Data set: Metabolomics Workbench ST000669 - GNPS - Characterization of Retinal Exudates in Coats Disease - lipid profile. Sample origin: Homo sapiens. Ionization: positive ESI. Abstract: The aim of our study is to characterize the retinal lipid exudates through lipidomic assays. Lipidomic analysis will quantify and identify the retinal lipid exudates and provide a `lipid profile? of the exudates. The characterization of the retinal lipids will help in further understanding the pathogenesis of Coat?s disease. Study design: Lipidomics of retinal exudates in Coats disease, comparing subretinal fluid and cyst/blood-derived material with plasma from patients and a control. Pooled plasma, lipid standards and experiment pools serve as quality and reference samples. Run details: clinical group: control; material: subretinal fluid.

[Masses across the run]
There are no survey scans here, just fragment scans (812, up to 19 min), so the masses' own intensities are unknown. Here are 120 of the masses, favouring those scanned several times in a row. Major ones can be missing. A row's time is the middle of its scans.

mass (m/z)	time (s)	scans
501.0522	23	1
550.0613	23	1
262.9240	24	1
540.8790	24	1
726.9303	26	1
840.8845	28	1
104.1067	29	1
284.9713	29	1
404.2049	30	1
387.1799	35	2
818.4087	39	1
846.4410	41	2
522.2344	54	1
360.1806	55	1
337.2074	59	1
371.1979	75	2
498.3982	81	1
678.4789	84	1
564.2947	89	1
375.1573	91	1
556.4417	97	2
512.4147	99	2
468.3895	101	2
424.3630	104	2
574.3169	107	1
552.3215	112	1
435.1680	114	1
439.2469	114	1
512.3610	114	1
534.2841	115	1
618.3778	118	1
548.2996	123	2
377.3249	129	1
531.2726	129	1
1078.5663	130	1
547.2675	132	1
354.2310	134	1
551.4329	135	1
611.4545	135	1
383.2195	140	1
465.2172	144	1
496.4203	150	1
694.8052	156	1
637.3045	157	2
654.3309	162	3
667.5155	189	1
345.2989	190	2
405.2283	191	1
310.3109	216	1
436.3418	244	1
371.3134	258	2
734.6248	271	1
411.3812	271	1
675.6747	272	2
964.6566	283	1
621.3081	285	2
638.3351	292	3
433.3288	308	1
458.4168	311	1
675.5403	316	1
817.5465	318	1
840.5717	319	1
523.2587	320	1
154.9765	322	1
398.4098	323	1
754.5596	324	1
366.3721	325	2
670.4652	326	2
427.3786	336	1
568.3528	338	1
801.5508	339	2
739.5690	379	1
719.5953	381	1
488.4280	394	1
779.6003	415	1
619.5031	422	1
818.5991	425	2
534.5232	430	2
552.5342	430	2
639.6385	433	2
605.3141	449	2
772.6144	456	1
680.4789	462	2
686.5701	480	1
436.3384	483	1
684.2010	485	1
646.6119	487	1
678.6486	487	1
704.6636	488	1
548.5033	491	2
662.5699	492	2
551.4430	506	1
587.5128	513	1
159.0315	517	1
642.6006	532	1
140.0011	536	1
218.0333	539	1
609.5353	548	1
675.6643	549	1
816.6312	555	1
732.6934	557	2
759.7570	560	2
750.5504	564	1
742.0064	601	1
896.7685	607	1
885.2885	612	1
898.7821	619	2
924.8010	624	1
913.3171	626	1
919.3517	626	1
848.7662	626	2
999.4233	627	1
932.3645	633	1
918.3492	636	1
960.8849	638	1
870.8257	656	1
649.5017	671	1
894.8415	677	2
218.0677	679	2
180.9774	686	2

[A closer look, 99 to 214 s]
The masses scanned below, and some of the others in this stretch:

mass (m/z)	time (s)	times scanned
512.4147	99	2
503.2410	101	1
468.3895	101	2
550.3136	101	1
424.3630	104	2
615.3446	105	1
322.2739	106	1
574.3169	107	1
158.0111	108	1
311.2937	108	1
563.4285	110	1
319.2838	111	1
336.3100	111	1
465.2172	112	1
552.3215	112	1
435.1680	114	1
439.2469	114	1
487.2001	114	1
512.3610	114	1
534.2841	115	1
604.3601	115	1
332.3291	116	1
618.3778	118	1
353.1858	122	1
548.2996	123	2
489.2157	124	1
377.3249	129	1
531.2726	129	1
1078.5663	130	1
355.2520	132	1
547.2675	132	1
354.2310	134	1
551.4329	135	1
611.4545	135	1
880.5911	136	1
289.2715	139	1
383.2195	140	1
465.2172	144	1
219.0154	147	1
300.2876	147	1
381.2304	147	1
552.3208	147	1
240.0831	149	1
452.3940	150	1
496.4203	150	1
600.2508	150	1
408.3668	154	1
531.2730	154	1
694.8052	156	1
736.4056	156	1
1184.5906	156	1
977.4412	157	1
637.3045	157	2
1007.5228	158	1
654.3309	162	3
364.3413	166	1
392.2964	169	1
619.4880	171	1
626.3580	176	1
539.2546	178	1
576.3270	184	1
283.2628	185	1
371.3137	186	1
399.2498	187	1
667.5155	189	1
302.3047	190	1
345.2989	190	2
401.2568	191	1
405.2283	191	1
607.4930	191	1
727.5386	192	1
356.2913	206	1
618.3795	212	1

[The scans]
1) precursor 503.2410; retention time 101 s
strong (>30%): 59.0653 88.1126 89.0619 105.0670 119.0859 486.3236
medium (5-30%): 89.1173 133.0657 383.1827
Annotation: Fragments with one fitting formula: 119.0859 C9H11+, 88.1126 C5H14N+.

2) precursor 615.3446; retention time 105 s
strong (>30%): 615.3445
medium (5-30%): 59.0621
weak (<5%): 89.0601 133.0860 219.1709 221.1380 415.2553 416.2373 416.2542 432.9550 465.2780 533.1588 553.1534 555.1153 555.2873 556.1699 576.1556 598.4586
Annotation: Fragments with one fitting formula: 133.0860 C6H13O3+, 89.0601 C4H9O2+. Commonly read as 133.0860 (polyethylene glycol unit), though other structures fit.

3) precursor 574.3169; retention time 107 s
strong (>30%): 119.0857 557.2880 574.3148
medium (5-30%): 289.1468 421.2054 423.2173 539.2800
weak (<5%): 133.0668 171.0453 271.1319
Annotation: Fragments with one fitting formula: 119.0857 C9H11+.

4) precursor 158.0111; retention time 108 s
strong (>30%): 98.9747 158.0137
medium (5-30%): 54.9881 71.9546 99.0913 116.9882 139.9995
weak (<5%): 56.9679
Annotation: Reads as inorganic or metal-containing ion.

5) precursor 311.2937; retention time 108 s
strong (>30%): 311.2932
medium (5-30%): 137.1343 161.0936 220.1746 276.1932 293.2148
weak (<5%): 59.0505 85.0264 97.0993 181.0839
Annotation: Ion formula probably C20H39O2+.

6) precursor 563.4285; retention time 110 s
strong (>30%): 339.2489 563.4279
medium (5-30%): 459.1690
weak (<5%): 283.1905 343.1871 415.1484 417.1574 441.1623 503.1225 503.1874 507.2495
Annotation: Ion formula probably C32H60NaO6+. This ion alone may not settle the call.
Fragment ions: m/z 563.4279 C32H60NaO6+ precursor; m/z 339.2489 C18H36NaO4+; m/z 283.1905 C16H27O4+

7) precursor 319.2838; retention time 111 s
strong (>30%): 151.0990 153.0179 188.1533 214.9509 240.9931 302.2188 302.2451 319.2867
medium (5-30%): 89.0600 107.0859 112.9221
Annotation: Ion formula C18H39O4+; adduct and structure open. This ion alone may not settle the call.

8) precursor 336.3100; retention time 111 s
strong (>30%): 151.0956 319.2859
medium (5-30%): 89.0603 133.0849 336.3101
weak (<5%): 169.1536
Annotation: [M+NH4]+ of C18H38O4; probably Triethylene Glycol Monododecyl Ether, CCCCCCCCCCCCOCCOCCOCCO or a near isomer. Class: Organooxygen compounds.
Fragment ions: m/z 336.3101 C18H42NO4+ precursor; m/z 151.0956 C6H15O4+

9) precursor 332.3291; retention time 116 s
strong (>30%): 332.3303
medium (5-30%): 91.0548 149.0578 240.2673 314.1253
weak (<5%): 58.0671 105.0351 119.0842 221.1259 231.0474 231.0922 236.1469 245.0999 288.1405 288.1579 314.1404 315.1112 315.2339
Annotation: Ion formula probably C23H42N+. This spectrum alone may not be enough to confirm it.

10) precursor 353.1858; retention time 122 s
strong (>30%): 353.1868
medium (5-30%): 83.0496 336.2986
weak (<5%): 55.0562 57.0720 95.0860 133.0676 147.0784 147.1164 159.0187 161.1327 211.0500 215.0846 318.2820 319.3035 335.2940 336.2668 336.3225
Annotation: Fragments with one fitting formula: 161.1327 C12H17+, 147.1164 C11H15+, 95.0860 C7H11+, 83.0496 C5H7O+.

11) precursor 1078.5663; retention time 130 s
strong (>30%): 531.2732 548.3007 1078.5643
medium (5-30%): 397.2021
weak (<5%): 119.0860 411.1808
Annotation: Ion formula probably C66H80NO12+. This ion alone may not settle the call. Some main peaks are unassigned, so the spectrum may be mixed.

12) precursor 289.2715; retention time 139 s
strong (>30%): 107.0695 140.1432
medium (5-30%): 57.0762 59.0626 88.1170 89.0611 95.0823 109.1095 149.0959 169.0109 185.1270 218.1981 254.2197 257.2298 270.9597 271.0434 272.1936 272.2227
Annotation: Fragments with one fitting formula: 107.0695 C4H11O3+.

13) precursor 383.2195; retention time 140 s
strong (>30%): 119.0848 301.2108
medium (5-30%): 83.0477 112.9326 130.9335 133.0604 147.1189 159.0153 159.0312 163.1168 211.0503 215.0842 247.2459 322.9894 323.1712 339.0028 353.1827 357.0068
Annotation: Fragments with one fitting formula: 119.0848 C9H11+.

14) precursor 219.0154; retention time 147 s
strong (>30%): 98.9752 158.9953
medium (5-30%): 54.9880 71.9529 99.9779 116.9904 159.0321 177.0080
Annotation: Reads as metal adduct ion.

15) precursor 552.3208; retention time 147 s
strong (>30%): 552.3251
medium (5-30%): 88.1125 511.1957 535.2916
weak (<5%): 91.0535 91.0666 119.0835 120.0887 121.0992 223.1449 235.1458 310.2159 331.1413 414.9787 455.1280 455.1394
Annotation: Fragments with one fitting formula: 91.0535 C7H7+, 88.1125 C5H14N+.

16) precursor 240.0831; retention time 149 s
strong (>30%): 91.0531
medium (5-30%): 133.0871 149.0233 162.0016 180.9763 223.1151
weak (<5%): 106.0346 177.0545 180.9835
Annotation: Candidate ion formulas, none certain: C15H14NS+, score 0.27.

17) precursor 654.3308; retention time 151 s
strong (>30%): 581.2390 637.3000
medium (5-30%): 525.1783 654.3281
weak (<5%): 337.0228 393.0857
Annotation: Tentatively CC(C)(C)c1ccc(OP2(=O)OCC3(CO2)COP(=O)(Oc2ccc(C(C)(C)C)cc2C(C)(C)C)OC3)c(C(C)(C)C)c1 (C33H50O8P2, [M+NH4]+).
Candidates for C33H50O8P2 [M+NH4]+, with the chance of each: CC(C)(C)c1ccc(OP2(=O)OCC3(CO2)COP(=O)(Oc2ccc(C(C)(C)C)cc2C(C)(C)C)OC3)c(C(C)(C)C)c1, p=63%; something else, p=37%
Fragment ions: m/z 654.3281 C33H54NO8P2+ precursor; m/z 637.3000 C33H51O8P2+ (NH3 lost); m/z 581.2390 C29H43O8P2+ (C4H11N lost); m/z 525.1783 C25H35O8P2+

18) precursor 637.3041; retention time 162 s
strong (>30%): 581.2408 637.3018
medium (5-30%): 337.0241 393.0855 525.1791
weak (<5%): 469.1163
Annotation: Comes out with scan 17, and together they fit one molecule, C33H50O8P2, as [M+NH4]+ there and [M+H]+ here. The ion is then C33H51O8P2+.
Fragment ions: m/z 637.3018 C33H51O8P2+ precursor; m/z 581.2408 C29H43O8P2+ (C4H8 lost); m/z 525.1791 C25H35O8P2+; m/z 469.1163 C21H27O8P2+; m/z 393.0855 C15H23O8P2+

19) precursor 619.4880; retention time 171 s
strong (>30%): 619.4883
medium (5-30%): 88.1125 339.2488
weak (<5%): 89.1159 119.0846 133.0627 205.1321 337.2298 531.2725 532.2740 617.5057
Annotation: Ion formula C36H68NaO6+; adduct and structure open. This ion alone may not settle the call.

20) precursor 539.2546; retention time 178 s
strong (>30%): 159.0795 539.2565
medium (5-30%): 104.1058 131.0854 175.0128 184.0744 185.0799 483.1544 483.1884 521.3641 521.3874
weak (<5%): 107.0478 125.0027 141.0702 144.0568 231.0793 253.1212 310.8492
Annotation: Fragments with one fitting formula: 141.0702 C11H9+, 131.0854 C10H11+, 104.1058 C5H14NO+. Commonly read as 104.1058 (choline), though other structures fit.

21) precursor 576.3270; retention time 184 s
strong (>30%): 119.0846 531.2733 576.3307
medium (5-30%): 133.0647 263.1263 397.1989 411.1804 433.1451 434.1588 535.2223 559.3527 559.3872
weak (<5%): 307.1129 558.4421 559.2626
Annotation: Fragments with one fitting formula: 119.0846 C9H11+. Candidate ion formulas, none certain: C28H51NO9P+, score 0.19.

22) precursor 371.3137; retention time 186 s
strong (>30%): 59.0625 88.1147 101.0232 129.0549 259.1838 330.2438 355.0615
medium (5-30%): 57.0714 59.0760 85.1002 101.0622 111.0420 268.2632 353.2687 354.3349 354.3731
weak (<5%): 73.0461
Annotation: Fragments with one fitting formula: 129.0549 C6H9O3+, 101.0232 C4H5O3+, 85.1002 C6H13+.

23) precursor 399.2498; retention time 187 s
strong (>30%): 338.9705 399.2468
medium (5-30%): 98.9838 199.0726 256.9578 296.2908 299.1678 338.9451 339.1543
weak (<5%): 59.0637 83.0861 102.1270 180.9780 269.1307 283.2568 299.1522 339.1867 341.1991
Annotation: Ion formula probably C18H40O7P+.

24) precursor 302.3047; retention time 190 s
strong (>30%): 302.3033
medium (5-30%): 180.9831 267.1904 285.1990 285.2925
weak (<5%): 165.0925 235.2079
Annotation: Ion formula probably C18H40NO2+.

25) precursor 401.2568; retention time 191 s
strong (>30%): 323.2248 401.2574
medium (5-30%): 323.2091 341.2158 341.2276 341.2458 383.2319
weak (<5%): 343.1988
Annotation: Ion formula probably C18H40O7P+. The selected precursor is its M+2 isotope peak.

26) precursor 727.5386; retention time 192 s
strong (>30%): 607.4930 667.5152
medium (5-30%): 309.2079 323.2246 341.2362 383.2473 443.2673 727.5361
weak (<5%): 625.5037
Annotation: Precursor loses C2H4O2 to 667.5152. Candidate ion formulas, none certain: C38H81O8P2+, score 0.19.

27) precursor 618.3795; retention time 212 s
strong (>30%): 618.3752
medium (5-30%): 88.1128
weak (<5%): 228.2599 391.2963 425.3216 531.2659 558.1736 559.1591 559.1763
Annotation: Fragments with one fitting formula: 88.1128 C5H14N+. Candidate ion formulas, none certain: C38H52NO6+, score 0.09.

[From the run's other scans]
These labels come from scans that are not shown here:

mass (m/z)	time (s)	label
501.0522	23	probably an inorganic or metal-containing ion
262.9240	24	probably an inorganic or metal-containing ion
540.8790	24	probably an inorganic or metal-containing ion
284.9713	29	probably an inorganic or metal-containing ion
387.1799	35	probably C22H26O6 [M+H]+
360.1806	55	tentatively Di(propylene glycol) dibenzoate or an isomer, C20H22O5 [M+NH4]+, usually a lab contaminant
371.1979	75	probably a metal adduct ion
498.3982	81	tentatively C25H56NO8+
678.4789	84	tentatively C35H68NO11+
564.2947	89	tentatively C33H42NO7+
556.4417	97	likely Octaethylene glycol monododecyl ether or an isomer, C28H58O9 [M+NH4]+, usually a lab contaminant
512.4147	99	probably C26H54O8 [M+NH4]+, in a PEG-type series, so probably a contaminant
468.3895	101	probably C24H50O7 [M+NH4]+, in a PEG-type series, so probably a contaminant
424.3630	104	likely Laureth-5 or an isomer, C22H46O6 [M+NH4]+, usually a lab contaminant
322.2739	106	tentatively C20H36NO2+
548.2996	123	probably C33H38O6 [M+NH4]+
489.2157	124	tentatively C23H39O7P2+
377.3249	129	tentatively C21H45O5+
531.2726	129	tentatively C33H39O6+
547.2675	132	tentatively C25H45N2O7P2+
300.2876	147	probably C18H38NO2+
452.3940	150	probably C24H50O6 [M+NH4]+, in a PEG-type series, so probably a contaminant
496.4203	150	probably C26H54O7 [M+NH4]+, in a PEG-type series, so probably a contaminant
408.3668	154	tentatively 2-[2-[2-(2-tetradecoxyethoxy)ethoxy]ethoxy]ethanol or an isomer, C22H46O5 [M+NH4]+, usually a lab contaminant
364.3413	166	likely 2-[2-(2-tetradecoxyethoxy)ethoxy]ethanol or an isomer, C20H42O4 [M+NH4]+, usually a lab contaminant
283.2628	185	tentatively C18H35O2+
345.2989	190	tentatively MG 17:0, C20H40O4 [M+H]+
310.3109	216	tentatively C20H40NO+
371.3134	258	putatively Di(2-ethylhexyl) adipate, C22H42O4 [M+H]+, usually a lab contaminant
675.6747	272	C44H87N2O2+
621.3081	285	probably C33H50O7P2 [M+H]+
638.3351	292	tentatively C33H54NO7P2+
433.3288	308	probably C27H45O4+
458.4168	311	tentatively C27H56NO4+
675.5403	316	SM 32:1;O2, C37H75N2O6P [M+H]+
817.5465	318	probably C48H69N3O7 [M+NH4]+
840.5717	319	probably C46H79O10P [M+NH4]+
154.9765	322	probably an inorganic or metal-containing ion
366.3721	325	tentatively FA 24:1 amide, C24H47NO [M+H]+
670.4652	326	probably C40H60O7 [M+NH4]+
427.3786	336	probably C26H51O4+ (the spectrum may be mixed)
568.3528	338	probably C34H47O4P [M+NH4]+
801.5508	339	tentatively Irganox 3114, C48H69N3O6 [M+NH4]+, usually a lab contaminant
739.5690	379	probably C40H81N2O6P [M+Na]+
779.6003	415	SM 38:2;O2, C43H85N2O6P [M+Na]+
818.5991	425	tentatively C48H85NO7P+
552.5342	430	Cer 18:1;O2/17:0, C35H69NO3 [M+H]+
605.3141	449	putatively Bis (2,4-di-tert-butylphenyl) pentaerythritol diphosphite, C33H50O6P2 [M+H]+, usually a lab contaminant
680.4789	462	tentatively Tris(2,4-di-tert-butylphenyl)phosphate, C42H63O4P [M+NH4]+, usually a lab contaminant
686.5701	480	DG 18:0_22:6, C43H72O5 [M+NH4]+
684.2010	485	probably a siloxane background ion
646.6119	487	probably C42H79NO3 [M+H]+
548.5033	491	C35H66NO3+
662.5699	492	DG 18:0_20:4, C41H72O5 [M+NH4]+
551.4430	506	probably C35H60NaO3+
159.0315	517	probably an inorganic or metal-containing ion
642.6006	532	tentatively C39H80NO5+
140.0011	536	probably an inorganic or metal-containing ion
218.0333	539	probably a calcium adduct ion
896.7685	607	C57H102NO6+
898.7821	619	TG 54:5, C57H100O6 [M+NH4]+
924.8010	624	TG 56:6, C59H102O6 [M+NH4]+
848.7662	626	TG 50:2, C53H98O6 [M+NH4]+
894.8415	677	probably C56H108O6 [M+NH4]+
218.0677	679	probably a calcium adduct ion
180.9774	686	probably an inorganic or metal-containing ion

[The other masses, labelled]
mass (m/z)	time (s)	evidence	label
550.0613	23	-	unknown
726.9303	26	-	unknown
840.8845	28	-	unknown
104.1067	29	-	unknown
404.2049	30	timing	probably [M+NH4]+ of the molecule that gives 387.1799 (C22H26O6)
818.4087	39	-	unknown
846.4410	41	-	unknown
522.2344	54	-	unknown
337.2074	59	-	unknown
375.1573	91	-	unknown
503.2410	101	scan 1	unknown
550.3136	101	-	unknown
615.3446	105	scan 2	unknown
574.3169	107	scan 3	unknown
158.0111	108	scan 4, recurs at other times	probably an inorganic or metal-containing ion (perhaps background, or a peak's tail)
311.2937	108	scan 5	tentatively C20H39O2+
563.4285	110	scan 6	tentatively C32H60NaO6+
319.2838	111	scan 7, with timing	probably [M+H]+ of the molecule that gives 336.3100 (likely Triethylene Glycol Monododecyl Ether or an isomer), usually a lab contaminant
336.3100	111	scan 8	likely Triethylene Glycol Monododecyl Ether or an isomer, C18H38O4 [M+NH4]+, usually a lab contaminant
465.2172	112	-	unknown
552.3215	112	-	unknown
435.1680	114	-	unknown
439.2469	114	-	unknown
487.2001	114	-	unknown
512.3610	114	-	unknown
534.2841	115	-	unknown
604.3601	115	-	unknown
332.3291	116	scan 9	tentatively C23H42N+
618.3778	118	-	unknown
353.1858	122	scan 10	unknown
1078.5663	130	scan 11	tentatively C66H80NO12+ (the spectrum may be mixed)
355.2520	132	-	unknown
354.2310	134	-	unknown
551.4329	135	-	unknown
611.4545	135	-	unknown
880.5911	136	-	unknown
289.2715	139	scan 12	unknown
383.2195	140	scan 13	unknown
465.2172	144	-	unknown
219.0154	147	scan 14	probably a metal adduct ion
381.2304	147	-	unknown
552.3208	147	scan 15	unknown
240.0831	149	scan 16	unknown
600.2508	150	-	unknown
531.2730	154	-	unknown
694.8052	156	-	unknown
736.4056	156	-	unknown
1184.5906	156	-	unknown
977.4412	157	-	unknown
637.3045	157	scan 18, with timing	probably [M+H]+ of the molecule that gives 654.3309 (C33H50O8P2), usually a lab contaminant
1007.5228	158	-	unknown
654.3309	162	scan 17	tentatively CC(C)(C)c1ccc(OP2(=O)OCC3(CO2)COP(=O)(Oc2ccc(C(C)(C)C)cc2C(C)(C)C)OC3)c(C(C)(C)C)c1, C33H50O8P2 [M+NH4]+, usually a lab contaminant
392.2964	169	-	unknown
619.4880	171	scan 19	probably C36H68NaO6+
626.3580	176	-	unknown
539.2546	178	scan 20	unknown
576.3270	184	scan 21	unknown
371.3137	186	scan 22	unknown
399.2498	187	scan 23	tentatively C18H40O7P+
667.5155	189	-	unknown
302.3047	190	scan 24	tentatively C18H40NO2+
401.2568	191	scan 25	perhaps an isotope peak of C18H40O7P+
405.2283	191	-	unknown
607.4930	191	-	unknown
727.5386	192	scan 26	unknown
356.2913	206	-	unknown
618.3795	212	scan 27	unknown
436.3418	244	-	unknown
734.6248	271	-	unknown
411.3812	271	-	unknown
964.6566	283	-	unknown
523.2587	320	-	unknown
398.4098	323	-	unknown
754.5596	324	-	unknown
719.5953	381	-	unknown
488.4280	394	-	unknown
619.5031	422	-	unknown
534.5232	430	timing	probably [M+H-H2O]+ of the molecule that gives 552.5342 (Cer 18:1;O2/17:0)
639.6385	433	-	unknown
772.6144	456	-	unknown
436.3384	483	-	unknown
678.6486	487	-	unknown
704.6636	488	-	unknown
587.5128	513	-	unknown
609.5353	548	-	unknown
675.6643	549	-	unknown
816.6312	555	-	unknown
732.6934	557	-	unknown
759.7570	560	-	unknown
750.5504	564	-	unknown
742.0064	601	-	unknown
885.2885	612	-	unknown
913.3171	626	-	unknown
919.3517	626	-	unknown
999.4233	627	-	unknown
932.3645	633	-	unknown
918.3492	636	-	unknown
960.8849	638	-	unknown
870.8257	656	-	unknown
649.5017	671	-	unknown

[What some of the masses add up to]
- At 35 s, 2 masses probably come from one molecule, C22H26O6: 387.1799 [M+H]+ and 404.2049 [M+NH4]+.
- At 111 s, 2 masses probably come from one molecule, likely Triethylene Glycol Monododecyl Ether or an isomer (C18H38O4), usually a lab contaminant: 336.3100 [M+NH4]+ and 319.2838 [M+H]+.
- At 162 s, 2 masses probably come from one molecule, tentatively CC(C)(C)c1ccc(OP2(=O)OCC3(CO2)COP(=O)(Oc2ccc(C(C)(C)C)cc2C(C)(C)C)OC3)c(C(C)(C)C)c1 (C33H50O8P2), usually a lab contaminant: 654.3309 [M+NH4]+ and 637.3045 [M+H]+.
- At 430 s, 2 masses probably come from one molecule, Cer 18:1;O2/17:0 (C35H69NO3): 552.5342 [M+H]+ and 534.5232 [M+H-H2O]+.